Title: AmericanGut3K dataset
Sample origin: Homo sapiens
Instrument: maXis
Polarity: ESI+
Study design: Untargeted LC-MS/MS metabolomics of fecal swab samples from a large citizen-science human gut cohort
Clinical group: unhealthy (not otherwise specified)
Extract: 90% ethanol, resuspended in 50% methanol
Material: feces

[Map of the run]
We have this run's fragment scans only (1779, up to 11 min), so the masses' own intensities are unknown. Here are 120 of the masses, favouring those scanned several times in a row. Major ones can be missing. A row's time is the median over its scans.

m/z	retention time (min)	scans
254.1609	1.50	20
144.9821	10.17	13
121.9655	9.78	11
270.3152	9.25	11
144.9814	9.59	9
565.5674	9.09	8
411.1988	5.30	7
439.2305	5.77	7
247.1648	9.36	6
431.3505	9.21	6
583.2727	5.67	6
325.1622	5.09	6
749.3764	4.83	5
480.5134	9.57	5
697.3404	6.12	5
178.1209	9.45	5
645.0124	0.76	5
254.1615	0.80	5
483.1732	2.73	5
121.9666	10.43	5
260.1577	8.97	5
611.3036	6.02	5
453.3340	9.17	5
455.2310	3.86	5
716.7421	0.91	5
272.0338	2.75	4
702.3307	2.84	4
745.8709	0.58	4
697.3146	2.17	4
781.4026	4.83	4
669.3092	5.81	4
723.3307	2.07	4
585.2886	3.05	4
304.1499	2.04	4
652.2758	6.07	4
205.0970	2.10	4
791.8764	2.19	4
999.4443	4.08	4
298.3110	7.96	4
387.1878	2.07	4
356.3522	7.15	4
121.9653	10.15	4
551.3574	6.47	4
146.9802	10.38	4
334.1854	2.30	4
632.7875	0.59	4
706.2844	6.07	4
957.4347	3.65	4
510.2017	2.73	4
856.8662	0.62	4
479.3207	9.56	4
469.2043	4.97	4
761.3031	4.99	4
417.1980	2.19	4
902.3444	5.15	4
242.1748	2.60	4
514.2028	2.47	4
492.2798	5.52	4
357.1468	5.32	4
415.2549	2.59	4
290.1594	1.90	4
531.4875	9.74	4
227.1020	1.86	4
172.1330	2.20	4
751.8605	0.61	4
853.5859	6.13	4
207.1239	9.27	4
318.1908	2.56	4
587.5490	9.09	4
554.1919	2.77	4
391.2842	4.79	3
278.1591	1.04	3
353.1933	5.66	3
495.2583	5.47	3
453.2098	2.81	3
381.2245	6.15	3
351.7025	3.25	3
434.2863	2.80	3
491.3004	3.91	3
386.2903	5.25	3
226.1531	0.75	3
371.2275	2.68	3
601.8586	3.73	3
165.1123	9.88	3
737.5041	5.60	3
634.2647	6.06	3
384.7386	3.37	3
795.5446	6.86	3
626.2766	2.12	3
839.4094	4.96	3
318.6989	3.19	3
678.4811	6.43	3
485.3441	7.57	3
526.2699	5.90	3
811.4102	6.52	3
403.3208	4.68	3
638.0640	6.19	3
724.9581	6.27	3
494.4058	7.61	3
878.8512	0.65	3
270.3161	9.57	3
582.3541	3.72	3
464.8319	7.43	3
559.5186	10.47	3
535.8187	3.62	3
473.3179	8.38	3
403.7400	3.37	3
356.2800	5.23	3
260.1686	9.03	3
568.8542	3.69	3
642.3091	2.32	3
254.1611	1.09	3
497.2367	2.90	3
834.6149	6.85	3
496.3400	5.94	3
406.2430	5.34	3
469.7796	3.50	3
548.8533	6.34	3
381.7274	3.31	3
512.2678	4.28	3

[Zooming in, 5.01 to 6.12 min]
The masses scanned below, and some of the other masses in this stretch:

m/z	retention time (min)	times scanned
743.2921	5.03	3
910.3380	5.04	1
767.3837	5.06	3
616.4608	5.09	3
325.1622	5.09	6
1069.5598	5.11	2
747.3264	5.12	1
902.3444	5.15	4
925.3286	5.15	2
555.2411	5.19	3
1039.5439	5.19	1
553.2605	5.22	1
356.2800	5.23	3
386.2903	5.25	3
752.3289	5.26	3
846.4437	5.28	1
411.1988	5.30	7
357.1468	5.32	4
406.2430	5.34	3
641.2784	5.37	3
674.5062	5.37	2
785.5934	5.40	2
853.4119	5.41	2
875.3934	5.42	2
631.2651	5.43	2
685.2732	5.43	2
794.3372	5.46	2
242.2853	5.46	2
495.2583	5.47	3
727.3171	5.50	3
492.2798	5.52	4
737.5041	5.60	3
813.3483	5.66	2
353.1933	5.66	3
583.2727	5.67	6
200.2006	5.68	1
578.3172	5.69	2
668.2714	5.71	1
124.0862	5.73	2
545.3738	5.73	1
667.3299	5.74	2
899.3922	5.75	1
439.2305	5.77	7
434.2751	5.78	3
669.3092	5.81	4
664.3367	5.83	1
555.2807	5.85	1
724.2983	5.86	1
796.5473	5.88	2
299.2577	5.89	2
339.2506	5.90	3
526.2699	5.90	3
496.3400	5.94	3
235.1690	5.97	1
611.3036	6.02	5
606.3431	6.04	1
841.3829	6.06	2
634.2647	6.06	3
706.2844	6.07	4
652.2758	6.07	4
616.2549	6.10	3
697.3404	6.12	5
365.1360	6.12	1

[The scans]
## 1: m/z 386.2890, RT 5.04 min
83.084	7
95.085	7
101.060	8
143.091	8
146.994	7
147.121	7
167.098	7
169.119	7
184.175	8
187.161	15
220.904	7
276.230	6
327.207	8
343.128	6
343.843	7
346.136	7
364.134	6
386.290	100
Ion formula probably C21H40NO5+. This scan alone may not settle the call.

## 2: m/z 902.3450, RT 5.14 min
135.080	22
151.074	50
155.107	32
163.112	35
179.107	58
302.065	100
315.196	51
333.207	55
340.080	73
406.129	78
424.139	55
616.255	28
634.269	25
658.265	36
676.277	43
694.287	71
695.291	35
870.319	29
C44H56NO19+; most likely C44H55NO19 as [M+H]+. No structure assigned. Estimated probability 0.92. Class: Naphthofurans.
Fragment ions: 135.080 = C9H11O+; 151.074 = C9H11O2+; 155.107 = C9H15O2+; 163.112 = C11H15O+; 179.107 = C11H15O2+; 302.065 = C15H12NO6+; 315.196 = C20H27O3+; 333.207 = C20H29O4+; 340.080 = C18H14NO6+; 406.129 = C23H20NO6+; 424.139 = C23H22NO7+; 634.269 = C28H44NO15+; 870.319 = C43H52NO18+ loss of CH4O

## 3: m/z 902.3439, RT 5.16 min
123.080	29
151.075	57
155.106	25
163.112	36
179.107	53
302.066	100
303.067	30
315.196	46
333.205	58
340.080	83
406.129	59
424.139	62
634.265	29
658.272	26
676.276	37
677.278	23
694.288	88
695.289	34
C44H56NO19+; most likely C44H55NO19 as [M+H]+. No structure assigned. Estimated probability 0.92. Class: Naphthofurans.
Fragment ions: 123.080 = C8H11O+; 151.075 = C9H11O2+; 155.106 = C9H15O2+; 163.112 = C11H15O+; 179.107 = C11H15O2+; 302.066 = C15H12NO6+; 315.196 = C20H27O3+; 333.205 = C20H29O4+; 340.080 = C18H14NO6+; 406.129 = C23H20NO6+; 424.139 = C23H22NO7+; 658.272 = C30H44NO15+; 677.278 = C34H45O14+

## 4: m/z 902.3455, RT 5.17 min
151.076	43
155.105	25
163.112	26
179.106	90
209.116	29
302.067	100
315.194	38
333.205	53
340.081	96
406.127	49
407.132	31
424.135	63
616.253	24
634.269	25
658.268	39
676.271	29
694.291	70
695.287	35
C44H56NO19+; most likely C44H55NO19 as [M+H]+. No structure assigned. Estimated probability 0.91. Class: Naphthofurans.
Fragment ions: 179.106 = C11H15O2+; 209.116 = C12H17O3+; 315.194 = C20H27O3+; 333.205 = C20H29O4+; 340.081 = C18H14NO6+; 406.127 = C23H20NO6+; 407.132 = C20H23O9+; 616.253 = C35H38NO9+; 634.269 = C28H44NO15+; 658.268 = C30H44NO15+; 694.291 = C30H48NO17+

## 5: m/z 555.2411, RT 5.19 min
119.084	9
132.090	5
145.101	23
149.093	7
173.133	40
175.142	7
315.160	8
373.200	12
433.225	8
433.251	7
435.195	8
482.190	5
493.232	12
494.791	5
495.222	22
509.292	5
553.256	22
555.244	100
Low-mass fragments fit 173.133 C13H17+, 145.101 C11H13+. No formula scored well. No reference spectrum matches.

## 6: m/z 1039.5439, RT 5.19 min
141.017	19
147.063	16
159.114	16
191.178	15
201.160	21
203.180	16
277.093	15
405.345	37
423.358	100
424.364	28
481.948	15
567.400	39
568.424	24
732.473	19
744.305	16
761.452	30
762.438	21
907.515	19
The ion is C53H83O20+. This scan alone may not settle the call.

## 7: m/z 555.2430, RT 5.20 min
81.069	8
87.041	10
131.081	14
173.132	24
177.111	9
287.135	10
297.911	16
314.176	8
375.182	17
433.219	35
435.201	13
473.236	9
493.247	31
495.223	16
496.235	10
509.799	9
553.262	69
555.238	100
Ion formula probably C27H39O12+.

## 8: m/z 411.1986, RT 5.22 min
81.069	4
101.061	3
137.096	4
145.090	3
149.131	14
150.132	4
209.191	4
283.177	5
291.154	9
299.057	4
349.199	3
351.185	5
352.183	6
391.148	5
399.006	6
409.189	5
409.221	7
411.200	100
Ion formula probably C19H32NaO8+. This scan alone may not settle the call.

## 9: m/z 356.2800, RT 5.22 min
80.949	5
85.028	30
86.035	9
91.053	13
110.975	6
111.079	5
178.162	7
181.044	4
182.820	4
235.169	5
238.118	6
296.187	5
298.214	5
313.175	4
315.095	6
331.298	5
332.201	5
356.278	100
Ion formula probably C20H38NO4+. Estimated probability 0.78.
Fragment ions: 85.028 = C4H5O2+; 91.053 = C7H7+; 111.079 = C7H11O+; 356.278 = C20H38NO4+ (precursor)

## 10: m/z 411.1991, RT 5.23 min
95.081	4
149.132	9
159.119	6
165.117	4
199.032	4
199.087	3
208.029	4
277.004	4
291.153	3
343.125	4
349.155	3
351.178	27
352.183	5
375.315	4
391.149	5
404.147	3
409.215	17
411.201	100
Mass differences fit C2H4O2 to 351.178. Low-mass fragments fit 149.132 C11H17+. No formula scored well. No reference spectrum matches.

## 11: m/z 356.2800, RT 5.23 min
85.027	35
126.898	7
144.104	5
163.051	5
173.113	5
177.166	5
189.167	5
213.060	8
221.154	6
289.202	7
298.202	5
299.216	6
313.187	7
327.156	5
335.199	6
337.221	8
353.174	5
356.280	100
Ion formula probably C20H38NO4+.

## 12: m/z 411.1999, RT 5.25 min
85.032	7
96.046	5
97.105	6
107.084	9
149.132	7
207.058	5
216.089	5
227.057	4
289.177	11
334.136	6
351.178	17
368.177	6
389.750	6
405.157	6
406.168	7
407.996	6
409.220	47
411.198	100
Ion formula probably C19H32NaO8+. This scan alone may not settle the call.

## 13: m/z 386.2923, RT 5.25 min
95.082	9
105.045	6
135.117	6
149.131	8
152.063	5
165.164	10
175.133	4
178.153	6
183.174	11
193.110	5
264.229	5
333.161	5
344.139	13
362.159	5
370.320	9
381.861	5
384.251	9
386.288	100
Ion formula probably C21H40NO5+. This scan alone may not settle the call.

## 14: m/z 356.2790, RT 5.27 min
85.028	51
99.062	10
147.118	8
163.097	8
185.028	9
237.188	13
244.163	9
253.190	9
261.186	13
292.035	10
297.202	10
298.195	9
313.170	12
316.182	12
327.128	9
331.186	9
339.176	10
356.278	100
Ion formula probably C20H38NO4+.

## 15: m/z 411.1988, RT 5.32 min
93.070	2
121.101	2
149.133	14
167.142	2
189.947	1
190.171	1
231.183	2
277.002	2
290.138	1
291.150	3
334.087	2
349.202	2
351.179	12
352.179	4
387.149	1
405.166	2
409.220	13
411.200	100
C19H32NaO8+; most likely C19H32O8 as [M+Na]+. No structure assigned. This scan alone may not settle the call. Estimated probability 0.87.
Fragment ions: 93.070 = C7H9+; 121.101 = C9H13+; 149.133 = C11H17+; 167.142 = C11H19O+; 190.171 = C14H22+•; 411.200 = C19H32NaO8+ (precursor)

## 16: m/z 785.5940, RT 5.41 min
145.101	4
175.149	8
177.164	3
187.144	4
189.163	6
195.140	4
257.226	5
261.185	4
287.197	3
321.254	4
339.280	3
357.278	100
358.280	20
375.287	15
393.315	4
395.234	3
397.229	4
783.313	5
The ion is C48H81O8+. Estimated probability 0.99.
Fragment ions: 189.163 = C14H21+; 257.226 = C19H29+; 357.278 = C24H37O2+; 375.287 = C24H39O3+

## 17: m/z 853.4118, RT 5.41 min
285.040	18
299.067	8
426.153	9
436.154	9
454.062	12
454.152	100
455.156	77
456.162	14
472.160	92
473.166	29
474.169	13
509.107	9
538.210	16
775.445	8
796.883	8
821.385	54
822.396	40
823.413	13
Ion formula probably C45H61N2O14+. Estimated probability 0.58. Class: Naphthofurans.
Fragment ions: 285.040 = C15H9O6+; 299.067 = C20H11O3+; 426.153 = C23H24NO7+; 436.154 = C28H22NO4+; 454.152 = C17H28NO13+; 472.160 = C24H26NO9+; 509.107 = C26H21O11+; 538.210 = C22H36NO14+; 821.385 = C44H57N2O13+ loss of CH4O; 822.396 = C44H58N2O13+•

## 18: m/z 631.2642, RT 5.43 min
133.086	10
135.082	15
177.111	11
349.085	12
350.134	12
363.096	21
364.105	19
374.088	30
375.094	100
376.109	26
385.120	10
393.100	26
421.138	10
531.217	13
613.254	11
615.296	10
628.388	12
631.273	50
Mass differences fit H2O to 613.254. No formula scored well. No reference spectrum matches.

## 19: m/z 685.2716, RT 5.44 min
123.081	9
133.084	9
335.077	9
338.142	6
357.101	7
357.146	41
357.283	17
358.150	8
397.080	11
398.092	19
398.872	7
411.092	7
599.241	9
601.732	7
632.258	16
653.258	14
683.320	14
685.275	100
C36H40F3N2O8+ fits the precursor's mass; [M+H]+ of C36H39F3N2O8. Structure not assigned.
Fragment ions: 338.142 = C11H23F3NO7+; 632.258 = C34H39F3O8+•; 685.275 = C36H40F3N2O8+ (precursor)

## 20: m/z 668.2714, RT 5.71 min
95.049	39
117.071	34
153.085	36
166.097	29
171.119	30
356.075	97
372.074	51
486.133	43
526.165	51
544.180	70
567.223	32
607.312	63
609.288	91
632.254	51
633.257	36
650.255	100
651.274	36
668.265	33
Low-mass fragments fit 166.097 C8H12N3O+. No formula scored well. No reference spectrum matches.

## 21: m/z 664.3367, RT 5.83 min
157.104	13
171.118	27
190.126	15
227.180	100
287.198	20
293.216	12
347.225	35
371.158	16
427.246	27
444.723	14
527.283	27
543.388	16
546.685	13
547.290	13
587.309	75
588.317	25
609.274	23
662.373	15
No formula scored well. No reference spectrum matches.

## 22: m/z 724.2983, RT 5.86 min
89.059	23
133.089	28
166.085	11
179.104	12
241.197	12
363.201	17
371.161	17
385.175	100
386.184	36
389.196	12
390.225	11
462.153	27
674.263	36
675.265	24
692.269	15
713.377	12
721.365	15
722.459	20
Mass differences fit CH4O to 692.269. Low-mass fragments fit 89.059 C4H9O2+. Commonly read as 89.059 (polyethylene glycol unit), though other structures fit. No formula scored well. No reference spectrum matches.

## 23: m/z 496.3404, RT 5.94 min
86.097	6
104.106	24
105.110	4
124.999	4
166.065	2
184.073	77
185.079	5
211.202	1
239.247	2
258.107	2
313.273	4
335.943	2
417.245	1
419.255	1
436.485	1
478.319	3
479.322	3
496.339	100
Lipid: LPC 16:0 (C24H50NO7P, [M+H]+).
Fragment ions: 86.097 = C5H12N+; 104.106 = C5H14NO+; 124.999 = C2H6O4P+; 184.073 = C5H15NO4P+; 313.273 = C19H37O3+; 496.339 = C24H51NO7P+ (precursor)

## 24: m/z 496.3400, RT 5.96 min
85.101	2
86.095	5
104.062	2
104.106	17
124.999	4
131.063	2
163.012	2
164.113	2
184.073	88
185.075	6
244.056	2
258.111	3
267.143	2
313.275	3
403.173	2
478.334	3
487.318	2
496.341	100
[M+H]+ of LPC 16:0, C24H50NO7P (rule-based lipid annotation).
Fragment ions: 86.095 = C5H12N+; 104.106 = C5H14NO+; 124.999 = C2H6O4P+; 184.073 = C5H15NO4P+; 496.341 = C24H51NO7P+ (precursor)

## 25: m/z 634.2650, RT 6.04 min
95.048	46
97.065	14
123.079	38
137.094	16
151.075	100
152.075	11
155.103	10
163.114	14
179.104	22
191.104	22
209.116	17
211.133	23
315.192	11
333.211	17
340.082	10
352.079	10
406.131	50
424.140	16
The ion is C35H40NO10+. Another ion of the same compound would help confirm this. Estimated probability 0.91.
Fragment ions: 95.048 = C6H7O+; 97.065 = C6H9O+; 151.075 = C9H11O2+; 209.116 = C12H17O3+; 211.133 = C12H19O3+; 340.082 = C18H14NO6+; 352.079 = C19H14NO6+; 424.140 = C23H22NO7+

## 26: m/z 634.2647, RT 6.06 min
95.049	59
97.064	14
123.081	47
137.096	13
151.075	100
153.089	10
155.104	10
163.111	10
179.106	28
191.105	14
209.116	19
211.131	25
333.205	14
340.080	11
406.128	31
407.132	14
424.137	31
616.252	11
The ion is C35H40NO10+. Another ion of the same compound would help confirm this. Estimated probability 0.91.
Fragment ions: 95.049 = C6H7O+; 97.064 = C6H9O+; 123.081 = C8H11O+; 137.096 = C9H13O+; 151.075 = C9H11O2+; 163.111 = C11H15O+; 179.106 = C11H15O2+; 209.116 = C12H17O3+; 333.205 = C20H29O4+; 340.080 = C18H14NO6+; 406.128 = C23H20NO6+; 424.137 = C23H22NO7+; 616.252 = C35H38NO9+ loss of H2O

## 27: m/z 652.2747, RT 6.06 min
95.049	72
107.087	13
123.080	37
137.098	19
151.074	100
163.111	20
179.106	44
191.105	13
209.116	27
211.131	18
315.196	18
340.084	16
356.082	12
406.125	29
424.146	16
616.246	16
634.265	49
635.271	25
The ion is C35H42NO11+. Estimated probability 0.94.
Fragment ions: 95.049 = C6H7O+; 123.080 = C8H11O+; 151.074 = C9H11O2+; 163.111 = C11H15O+; 179.106 = C11H15O2+; 191.105 = C12H15O2+; 209.116 = C12H17O3+; 211.131 = C12H19O3+; 315.196 = C20H27O3+; 340.084 = C11H18NO11+; 634.265 = C35H40NO10+ loss of H2O; 635.271 = C35H41NO10+•

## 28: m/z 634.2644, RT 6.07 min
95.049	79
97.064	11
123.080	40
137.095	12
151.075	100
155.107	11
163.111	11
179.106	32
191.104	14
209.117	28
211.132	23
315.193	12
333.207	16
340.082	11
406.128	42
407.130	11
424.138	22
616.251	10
Ion formula probably C35H40NO10+. Another ion of the same compound would help confirm this. Estimated probability 0.90.
Fragment ions: 95.049 = C6H7O+; 97.064 = C6H9O+; 123.080 = C8H11O+; 137.095 = C9H13O+; 151.075 = C9H11O2+; 155.107 = C9H15O2+; 163.111 = C11H15O+; 179.106 = C11H15O2+; 209.117 = C12H17O3+; 211.132 = C12H19O3+; 315.193 = C20H27O3+; 333.207 = C20H29O4+; 340.082 = C18H14NO6+; 406.128 = C23H20NO6+; 424.138 = C23H22NO7+; 616.251 = C35H38NO9+ loss of H2O

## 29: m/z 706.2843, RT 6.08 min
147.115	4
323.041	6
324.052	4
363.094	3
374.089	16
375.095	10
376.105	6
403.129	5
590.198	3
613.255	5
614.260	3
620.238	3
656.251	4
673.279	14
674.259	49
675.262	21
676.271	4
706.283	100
Ion formula probably C36H45NNaO12+. Estimated probability 0.70.
Possible structures for C36H45NO12 [M+Na]+ (probability): COC1C=COC2(C)Oc3c(C)c(O)c4c(O)c(c(C=O)c(O)c4c3C2=O)NC(=O)C(C)=CC=CC(C)C(O)C(C)C(O)C(C)C(O)C1C, p=0.39; COC1C=COC2(C)Oc3cc(O)c4c(O)c(cc(O)c4c3C2=O)NC(=O)C(C)=CC=CC(C)C(O)C(C)C(O)C(C)C(OC(C)=O)C1C, p=0.03; other, p=0.58
Fragment ions: 323.041 = C14H11O9+; 324.052 = C8H15NNaO11+; 375.095 = C18H17NO8+•; 590.198 = C30H33NNaO10+; 614.260 = C32H40NO11+ loss of C4H5NaO; 674.259 = C35H41NNaO11+ loss of CH4O; 676.271 = C35H43NNaO11+ loss of CH2O; 706.283 = C36H45NNaO12+ (precursor)

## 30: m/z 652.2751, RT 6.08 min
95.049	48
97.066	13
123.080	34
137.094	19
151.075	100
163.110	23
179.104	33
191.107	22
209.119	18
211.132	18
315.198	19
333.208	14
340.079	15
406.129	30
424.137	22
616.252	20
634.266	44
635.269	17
The ion is C35H42NO11+. Estimated probability 0.94.
Fragment ions: 95.049 = C6H7O+; 123.080 = C8H11O+; 151.075 = C9H11O2+; 163.110 = C11H15O+; 191.107 = C12H15O2+; 209.119 = C15H15N+•; 211.132 = C12H19O3+; 315.198 = C23H25N+•; 333.208 = C23H27NO+•; 340.079 = C18H14NO6+; 406.129 = C23H20NO6+; 424.137 = C23H22NO7+; 616.252 = C35H38NO9+ loss of 2 H2O; 634.266 = C35H40NO10+ loss of H2O

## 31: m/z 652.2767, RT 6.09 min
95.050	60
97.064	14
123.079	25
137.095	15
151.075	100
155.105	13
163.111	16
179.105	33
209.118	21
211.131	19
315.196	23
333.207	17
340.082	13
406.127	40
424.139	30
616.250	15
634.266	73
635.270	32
The ion is C35H42NO11+. Estimated probability 0.94.
Fragment ions: 95.050 = C6H7O+; 97.064 = C6H9O+; 123.079 = C8H11O+; 151.075 = C9H11O2+; 163.111 = C11H15O+; 179.105 = C11H15O2+; 209.118 = C12H17O3+; 315.196 = C20H27O3+; 333.207 = C20H29O4+; 340.082 = C18H14NO6+; 406.127 = C23H20NO6+; 424.139 = C23H22NO7+; 616.250 = C35H38NO9+ loss of 2 H2O; 634.266 = C35H40NO10+ loss of H2O

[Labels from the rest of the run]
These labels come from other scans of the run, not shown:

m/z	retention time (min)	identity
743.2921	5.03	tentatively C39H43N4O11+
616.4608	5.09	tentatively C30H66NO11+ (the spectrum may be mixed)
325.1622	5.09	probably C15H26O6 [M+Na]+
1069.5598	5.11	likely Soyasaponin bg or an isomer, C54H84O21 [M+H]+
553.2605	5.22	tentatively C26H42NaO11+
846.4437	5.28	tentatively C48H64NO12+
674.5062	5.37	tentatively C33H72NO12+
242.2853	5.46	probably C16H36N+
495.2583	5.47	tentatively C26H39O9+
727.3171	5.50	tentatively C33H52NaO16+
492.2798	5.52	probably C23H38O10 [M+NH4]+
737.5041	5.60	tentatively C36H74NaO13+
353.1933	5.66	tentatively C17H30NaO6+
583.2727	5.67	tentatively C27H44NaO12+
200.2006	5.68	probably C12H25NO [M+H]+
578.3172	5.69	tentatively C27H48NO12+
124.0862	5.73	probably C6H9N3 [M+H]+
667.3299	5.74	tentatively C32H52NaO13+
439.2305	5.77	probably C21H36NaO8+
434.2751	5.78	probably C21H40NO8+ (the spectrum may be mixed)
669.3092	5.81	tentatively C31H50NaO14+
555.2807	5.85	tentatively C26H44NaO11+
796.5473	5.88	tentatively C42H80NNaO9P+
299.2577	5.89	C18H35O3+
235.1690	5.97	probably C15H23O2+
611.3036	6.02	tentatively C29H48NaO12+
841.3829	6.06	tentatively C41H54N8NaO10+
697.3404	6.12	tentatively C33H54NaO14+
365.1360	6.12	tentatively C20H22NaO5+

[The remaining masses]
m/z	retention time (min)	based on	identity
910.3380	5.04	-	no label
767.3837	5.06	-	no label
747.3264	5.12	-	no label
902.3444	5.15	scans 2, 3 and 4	probably C44H55NO19 [M+H]+
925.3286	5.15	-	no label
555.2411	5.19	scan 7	tentatively C27H39O12+
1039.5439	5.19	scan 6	probably C53H83O20+
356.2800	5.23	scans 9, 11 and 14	tentatively C20H38NO4+
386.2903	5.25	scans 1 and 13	tentatively C21H40NO5+
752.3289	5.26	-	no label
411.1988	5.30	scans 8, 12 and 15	probably C19H32O8 [M+Na]+
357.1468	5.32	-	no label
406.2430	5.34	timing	probably [M+NH4]+ of the molecule that gives 411.1988 (C19H32O8)
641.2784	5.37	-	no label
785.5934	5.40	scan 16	C48H81O8+
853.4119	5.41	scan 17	tentatively C45H61N2O14+
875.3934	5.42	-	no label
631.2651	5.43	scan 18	no label
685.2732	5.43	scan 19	probably C36H39F3N2O8 [M+H]+
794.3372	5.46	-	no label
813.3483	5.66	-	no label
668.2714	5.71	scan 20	no label
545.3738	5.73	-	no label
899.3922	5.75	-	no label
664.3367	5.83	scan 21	no label
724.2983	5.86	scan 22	no label
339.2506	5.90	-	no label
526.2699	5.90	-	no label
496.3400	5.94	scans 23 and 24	LPC 16:0, C24H50NO7P [M+H]+
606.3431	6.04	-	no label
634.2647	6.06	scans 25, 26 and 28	probably C35H40NO10+
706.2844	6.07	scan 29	tentatively C36H45NNaO12+
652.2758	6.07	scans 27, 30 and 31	C35H42NO11+
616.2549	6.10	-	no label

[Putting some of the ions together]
- At 5.30 min, 2 masses probably come from one molecule, C19H32O8: 411.1988 [M+Na]+ and 406.2430 [M+NH4]+.